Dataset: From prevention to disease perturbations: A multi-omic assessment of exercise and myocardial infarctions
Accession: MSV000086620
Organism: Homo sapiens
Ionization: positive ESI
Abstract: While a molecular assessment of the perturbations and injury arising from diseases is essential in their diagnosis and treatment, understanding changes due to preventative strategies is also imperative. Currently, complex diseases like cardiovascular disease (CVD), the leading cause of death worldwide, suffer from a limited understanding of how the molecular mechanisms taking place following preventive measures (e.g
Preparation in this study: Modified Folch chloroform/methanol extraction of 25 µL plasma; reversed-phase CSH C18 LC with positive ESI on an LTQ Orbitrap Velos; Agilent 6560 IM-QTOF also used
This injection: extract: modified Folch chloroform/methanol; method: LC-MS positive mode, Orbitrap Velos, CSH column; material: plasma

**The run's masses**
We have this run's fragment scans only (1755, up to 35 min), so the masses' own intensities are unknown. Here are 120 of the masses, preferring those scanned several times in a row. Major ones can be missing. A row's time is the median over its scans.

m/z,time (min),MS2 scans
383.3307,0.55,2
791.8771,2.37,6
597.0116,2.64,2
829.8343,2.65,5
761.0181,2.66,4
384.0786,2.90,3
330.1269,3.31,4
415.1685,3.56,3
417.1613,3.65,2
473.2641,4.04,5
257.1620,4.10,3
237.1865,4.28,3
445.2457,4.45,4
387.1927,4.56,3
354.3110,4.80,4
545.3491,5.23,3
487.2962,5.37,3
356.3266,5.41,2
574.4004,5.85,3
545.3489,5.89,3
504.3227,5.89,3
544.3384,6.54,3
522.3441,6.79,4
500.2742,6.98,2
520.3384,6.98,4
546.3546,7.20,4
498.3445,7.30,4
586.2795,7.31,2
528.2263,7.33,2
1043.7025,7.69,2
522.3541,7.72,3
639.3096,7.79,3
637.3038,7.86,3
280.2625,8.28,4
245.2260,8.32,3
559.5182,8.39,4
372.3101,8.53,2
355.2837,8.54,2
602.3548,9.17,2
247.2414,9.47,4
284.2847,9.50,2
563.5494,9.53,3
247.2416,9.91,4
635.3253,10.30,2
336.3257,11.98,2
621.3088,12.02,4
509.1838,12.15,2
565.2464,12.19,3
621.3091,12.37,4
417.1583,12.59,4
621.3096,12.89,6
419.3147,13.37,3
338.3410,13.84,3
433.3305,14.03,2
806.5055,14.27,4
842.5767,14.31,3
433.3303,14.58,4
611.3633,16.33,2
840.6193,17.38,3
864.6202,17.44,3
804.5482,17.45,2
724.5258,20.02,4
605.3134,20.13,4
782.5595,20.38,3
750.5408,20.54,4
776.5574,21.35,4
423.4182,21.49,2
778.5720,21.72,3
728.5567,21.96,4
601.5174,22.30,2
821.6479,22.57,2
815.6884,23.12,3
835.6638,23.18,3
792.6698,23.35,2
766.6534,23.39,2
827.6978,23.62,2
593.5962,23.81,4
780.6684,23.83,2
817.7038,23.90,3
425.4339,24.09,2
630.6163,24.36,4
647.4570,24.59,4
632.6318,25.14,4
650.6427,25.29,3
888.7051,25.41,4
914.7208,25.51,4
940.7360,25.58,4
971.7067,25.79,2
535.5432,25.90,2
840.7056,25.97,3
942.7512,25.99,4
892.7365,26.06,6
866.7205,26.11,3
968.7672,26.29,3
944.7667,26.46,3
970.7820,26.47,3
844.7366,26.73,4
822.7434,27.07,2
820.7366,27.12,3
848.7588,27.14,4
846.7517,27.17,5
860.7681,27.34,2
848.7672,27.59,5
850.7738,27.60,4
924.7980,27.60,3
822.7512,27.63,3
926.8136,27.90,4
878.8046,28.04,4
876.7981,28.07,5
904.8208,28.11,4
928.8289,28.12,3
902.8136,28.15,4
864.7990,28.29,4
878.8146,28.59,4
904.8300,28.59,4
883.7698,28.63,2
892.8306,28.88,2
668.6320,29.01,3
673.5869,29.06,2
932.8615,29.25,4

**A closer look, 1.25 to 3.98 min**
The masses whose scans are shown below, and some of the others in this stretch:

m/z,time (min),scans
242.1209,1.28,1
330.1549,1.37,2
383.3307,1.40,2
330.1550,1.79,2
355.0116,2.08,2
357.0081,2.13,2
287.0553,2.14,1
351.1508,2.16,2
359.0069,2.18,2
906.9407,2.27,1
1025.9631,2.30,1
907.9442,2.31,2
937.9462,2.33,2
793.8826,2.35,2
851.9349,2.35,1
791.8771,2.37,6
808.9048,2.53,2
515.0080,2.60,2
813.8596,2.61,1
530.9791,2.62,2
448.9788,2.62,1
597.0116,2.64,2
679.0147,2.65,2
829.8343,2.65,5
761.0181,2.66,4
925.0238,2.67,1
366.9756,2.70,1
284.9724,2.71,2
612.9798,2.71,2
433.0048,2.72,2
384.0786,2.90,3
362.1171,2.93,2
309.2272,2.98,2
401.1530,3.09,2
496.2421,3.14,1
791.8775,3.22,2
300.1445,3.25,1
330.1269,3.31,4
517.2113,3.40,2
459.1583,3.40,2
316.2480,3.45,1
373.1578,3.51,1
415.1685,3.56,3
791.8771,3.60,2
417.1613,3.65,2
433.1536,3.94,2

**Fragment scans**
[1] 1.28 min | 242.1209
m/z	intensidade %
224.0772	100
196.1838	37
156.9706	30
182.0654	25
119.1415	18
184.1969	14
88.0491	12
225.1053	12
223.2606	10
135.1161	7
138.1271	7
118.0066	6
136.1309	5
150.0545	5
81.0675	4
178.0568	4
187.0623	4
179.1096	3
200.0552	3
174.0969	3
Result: Fragments with one fitting formula: 138.1271 C9H16N+, 135.1161 C10H15+. No formula scored well. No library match.

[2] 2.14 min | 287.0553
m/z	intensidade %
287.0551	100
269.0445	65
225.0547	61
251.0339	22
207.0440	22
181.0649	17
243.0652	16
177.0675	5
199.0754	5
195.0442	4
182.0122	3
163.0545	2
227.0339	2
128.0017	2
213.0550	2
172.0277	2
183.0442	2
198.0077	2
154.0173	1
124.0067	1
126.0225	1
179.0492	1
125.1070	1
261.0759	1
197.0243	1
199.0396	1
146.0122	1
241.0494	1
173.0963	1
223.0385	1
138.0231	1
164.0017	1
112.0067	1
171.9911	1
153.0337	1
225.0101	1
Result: Losses from the precursor: H2O to 269.0445, 2 H2O to 251.0339, CO2 to 243.0652. Formula candidates: C13H13ClN2NaO2+, score 0.08. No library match.

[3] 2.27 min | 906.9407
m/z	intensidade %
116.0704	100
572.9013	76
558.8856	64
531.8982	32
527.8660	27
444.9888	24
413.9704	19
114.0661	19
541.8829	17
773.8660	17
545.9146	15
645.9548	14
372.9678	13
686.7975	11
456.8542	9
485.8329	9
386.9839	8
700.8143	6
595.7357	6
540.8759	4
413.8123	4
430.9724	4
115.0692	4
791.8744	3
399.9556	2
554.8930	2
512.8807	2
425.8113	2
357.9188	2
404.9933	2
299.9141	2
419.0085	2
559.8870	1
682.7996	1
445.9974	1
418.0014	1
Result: Fragments with one fitting formula: 116.0704 C5H10NO2+, 114.0661 C4H8N3O+. No formula scored well. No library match.

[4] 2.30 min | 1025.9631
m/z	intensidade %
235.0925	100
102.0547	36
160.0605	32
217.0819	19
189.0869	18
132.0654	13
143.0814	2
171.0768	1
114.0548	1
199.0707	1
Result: Fragments with one fitting formula: 160.0605 C6H10NO4+, 132.0654 C5H10NO3+, 102.0547 C4H8NO2+. No formula scored well. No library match.

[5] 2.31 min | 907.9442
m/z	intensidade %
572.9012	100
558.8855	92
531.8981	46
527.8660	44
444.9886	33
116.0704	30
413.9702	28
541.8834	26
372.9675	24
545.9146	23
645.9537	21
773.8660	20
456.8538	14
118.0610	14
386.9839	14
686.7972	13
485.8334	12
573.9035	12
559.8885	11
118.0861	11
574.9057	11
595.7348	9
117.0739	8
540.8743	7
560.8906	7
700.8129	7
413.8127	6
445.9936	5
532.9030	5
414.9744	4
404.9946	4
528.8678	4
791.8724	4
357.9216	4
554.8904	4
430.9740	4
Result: Fragments with one fitting formula: 118.0861 C5H12NO2+, 116.0704 C5H10NO2+. No formula scored well. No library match.

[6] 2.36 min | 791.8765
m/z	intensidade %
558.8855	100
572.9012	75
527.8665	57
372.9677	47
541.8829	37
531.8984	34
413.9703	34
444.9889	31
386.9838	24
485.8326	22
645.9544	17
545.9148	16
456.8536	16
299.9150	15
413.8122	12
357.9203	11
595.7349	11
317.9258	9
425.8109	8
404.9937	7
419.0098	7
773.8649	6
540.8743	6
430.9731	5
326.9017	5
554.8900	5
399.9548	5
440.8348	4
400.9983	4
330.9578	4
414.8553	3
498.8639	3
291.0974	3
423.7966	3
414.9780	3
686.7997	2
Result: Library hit: iopromide; C18H24I3N3O8; [M+H]+; O=C(c1c(I)c(NC(=O)COC)c(I)c(C(=O)NCC(O)CO)c1I)N(C)CC(O)CO.

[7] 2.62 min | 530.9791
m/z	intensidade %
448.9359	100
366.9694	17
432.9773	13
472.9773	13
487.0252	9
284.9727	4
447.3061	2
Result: Reads as inorganic or metal-containing ion.

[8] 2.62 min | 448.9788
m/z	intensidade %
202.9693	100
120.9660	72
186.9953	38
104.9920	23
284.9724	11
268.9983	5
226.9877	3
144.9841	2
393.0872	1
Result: Reads as inorganic or metal-containing ion.

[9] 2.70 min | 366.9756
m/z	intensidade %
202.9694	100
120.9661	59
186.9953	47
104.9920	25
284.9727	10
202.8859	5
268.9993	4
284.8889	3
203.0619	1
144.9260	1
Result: Likely salt cluster ion: C6H12O10PNa4+.

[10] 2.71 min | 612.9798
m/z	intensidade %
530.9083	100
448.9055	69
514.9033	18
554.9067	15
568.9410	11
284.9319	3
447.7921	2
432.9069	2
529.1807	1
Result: Reads as inorganic or metal-containing ion.

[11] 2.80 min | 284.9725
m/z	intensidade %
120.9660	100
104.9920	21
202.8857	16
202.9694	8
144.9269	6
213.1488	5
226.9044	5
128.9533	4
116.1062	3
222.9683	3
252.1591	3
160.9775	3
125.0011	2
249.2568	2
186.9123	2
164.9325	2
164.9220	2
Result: Reads as inorganic or metal-containing ion.

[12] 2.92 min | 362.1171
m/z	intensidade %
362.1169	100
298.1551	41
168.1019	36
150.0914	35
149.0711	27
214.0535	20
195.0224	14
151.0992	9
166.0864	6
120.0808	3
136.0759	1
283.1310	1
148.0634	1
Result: [M+H]+ of C17H19N3O4S. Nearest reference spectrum Omeprazole sulfone, COc1ccc2[nH]c(S(=O)(=O)Cc3ncc(C)c(OC)c3C)nc2c1; the fit is partial, so an isomer is as likely.
Assigned peaks:
- 120.0808: C8H10N+
- 136.0759: C8H10NO+
- 149.0711: C8H9N2O+
- 150.0914: C9H12NO+
- 151.0992: C9H13NO+•
- 166.0864: C9H12NO2+
- 168.1019: C9H14NO2+
- 214.0535: C9H12NO3S+
- 298.1551: C17H20N3O2+ (loss of O2S)
- 362.1169: precursor

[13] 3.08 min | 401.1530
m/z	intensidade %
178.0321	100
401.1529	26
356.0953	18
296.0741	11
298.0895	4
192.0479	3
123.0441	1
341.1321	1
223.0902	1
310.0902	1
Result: Tentatively CC(=O)OC1C(=O)N(CCN(C)C)c2ccccc2SC1c1ccc(O)cc1 (C21H24N2O4S, [M+H]+).
Assigned peaks:
- 178.0321: C9H8NOS+
- 296.0741: C17H14NO2S+
- 356.0953: C19H18NO4S+ (loss of C2H7N)
- 401.1529: precursor
Chance of each structure for C21H24N2O4S [M+H]+:
- 0.55 CC(=O)OC1C(=O)N(CCN(C)C)c2ccccc2SC1c1ccc(O)cc1
- 0.13 N-Desmethyl Diltiazem, CNCCN1C(=O)C(OC(C)=O)C(c2ccc(OC)cc2)Sc2ccccc21
- 0.32 none of these

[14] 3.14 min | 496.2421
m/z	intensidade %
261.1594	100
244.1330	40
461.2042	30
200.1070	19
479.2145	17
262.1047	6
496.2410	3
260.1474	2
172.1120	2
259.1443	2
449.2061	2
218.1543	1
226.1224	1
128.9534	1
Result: Neutral formula C25H32F3N3O4 ([M+H]+); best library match Silodosin, SMILES O(CC(F)(F)F)c1ccccc1OCCNC(C)Cc1cc2c(c(C(N)=O)c1)N(CCCO)CC2.
Assigned peaks:
- 172.1120: C12H14N+
- 200.1070: C13H14NO+
- 226.1224: C15H16NO+
- 244.1330: C15H18NO2+
- 261.1594: C15H21N2O2+ from *C(C)Cc1cc2c(c(C(N)=O)c1)N(CCCO)CC2
- 262.1047: C12H15F3NO2+ from *C(C)NCCOc1ccccc1OCC(F)(F)F
- 461.2042: C25H28F3N2O3+ (loss of H2O + NH3)
- 479.2145: C25H30F3N2O4+ (loss of NH3)
- 496.2410: precursor

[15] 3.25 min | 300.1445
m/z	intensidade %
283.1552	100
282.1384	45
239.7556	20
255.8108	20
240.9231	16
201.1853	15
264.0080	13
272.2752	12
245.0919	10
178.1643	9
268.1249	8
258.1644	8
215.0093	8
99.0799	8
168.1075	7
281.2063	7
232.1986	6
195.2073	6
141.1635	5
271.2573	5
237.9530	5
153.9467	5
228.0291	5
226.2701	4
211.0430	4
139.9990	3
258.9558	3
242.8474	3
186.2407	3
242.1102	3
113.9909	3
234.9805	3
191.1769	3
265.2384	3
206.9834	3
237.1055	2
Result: Fragments with one fitting formula: 141.1635 C10H21+, 99.0799 C6H11O+. No formula scored well. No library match.

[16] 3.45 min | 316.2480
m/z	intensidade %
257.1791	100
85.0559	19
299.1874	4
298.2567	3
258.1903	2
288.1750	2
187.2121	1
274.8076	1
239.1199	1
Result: Tentative composition C17H34NO4+. Much of the strong signal is not assigned to this ion.

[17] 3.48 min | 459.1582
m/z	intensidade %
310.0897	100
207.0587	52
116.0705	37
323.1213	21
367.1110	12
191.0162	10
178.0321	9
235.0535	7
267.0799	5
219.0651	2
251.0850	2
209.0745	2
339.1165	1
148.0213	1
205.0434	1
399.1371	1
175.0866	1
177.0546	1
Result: Ion C23H27N2O6S+, likely [M+H]+ of C23H26N2O6S; structure open.
Assigned peaks:
- 116.0705: C5H10NO2+
- 178.0321: C9H8NOS+
- 191.0162: C10H7O2S+
- 207.0587: C10H11N2OS+
- 310.0897: C18H16NO2S+
- 323.1213: C19H19N2OS+
- 367.1110: C20H19N2O3S+ (loss of C3H8O3)
Chance of each structure for C23H26N2O6S [M+H]+:
- 0.22 COC(=O)N(C)CCN1C(=O)C(OC(C)=O)C(c2ccc(OC)cc2)Sc2ccccc21 (in silico)
- 0.78 none of these

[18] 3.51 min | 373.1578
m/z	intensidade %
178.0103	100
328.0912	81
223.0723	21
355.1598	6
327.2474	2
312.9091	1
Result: Tentative composition C20H25N2O3S+. A better scan would help confirm this. Much of the strong signal is not assigned to this ion.

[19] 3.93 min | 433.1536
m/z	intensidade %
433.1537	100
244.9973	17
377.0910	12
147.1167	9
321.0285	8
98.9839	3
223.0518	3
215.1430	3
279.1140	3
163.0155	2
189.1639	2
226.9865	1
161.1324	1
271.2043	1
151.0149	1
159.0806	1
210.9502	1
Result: Losses from the precursor: C4H8 to 377.0910. Fragments with one fitting formula: 161.1324 C12H17+, 147.1167 C11H15+. Formula candidates: C19H31O7P2+, score 0.13. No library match.

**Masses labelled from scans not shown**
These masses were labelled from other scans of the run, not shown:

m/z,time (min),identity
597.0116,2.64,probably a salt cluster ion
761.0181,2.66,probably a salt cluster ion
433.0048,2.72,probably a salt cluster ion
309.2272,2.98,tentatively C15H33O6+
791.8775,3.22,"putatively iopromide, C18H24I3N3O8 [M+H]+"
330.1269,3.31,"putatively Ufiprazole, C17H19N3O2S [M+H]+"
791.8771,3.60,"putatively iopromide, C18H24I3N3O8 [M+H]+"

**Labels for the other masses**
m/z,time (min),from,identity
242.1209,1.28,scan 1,not assigned
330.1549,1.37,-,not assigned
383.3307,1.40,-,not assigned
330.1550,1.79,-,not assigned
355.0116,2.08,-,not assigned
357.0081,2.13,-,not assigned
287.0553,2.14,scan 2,not assigned
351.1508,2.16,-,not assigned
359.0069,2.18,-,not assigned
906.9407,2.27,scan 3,not assigned
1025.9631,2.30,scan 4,not assigned
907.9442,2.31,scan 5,not assigned
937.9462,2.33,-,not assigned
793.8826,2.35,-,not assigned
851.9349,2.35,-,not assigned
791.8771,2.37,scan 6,"putatively iopromide, C18H24I3N3O8 [M+H]+"
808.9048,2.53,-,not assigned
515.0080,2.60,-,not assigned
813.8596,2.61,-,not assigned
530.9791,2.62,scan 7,probably an inorganic or metal-containing ion
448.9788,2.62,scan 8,probably an inorganic or metal-containing ion
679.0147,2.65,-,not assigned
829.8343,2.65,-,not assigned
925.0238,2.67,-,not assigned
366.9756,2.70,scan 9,probably a salt cluster ion
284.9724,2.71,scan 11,probably an inorganic or metal-containing ion
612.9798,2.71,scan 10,probably an inorganic or metal-containing ion
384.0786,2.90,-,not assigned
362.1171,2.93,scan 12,"tentatively Omeprazole sulfone or an isomer, C17H19N3O4S [M+H]+"
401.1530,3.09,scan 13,"tentatively CC(=O)OC1C(=O)N(CCN(C)C)c2ccccc2SC1c1ccc(O)cc1, C21H24N2O4S [M+H]+"
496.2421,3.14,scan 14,"putatively Silodosin, C25H32F3N3O4 [M+H]+"
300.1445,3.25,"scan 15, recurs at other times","not assigned (perhaps background, or a peak's tail)"
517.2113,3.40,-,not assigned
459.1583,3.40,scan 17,probably C23H26N2O6S [M+H]+
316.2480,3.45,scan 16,tentatively C17H34NO4+ (the spectrum may be mixed)
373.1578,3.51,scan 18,tentatively C20H25N2O3S+ (the spectrum may be mixed)
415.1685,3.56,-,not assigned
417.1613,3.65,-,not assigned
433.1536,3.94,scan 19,not assigned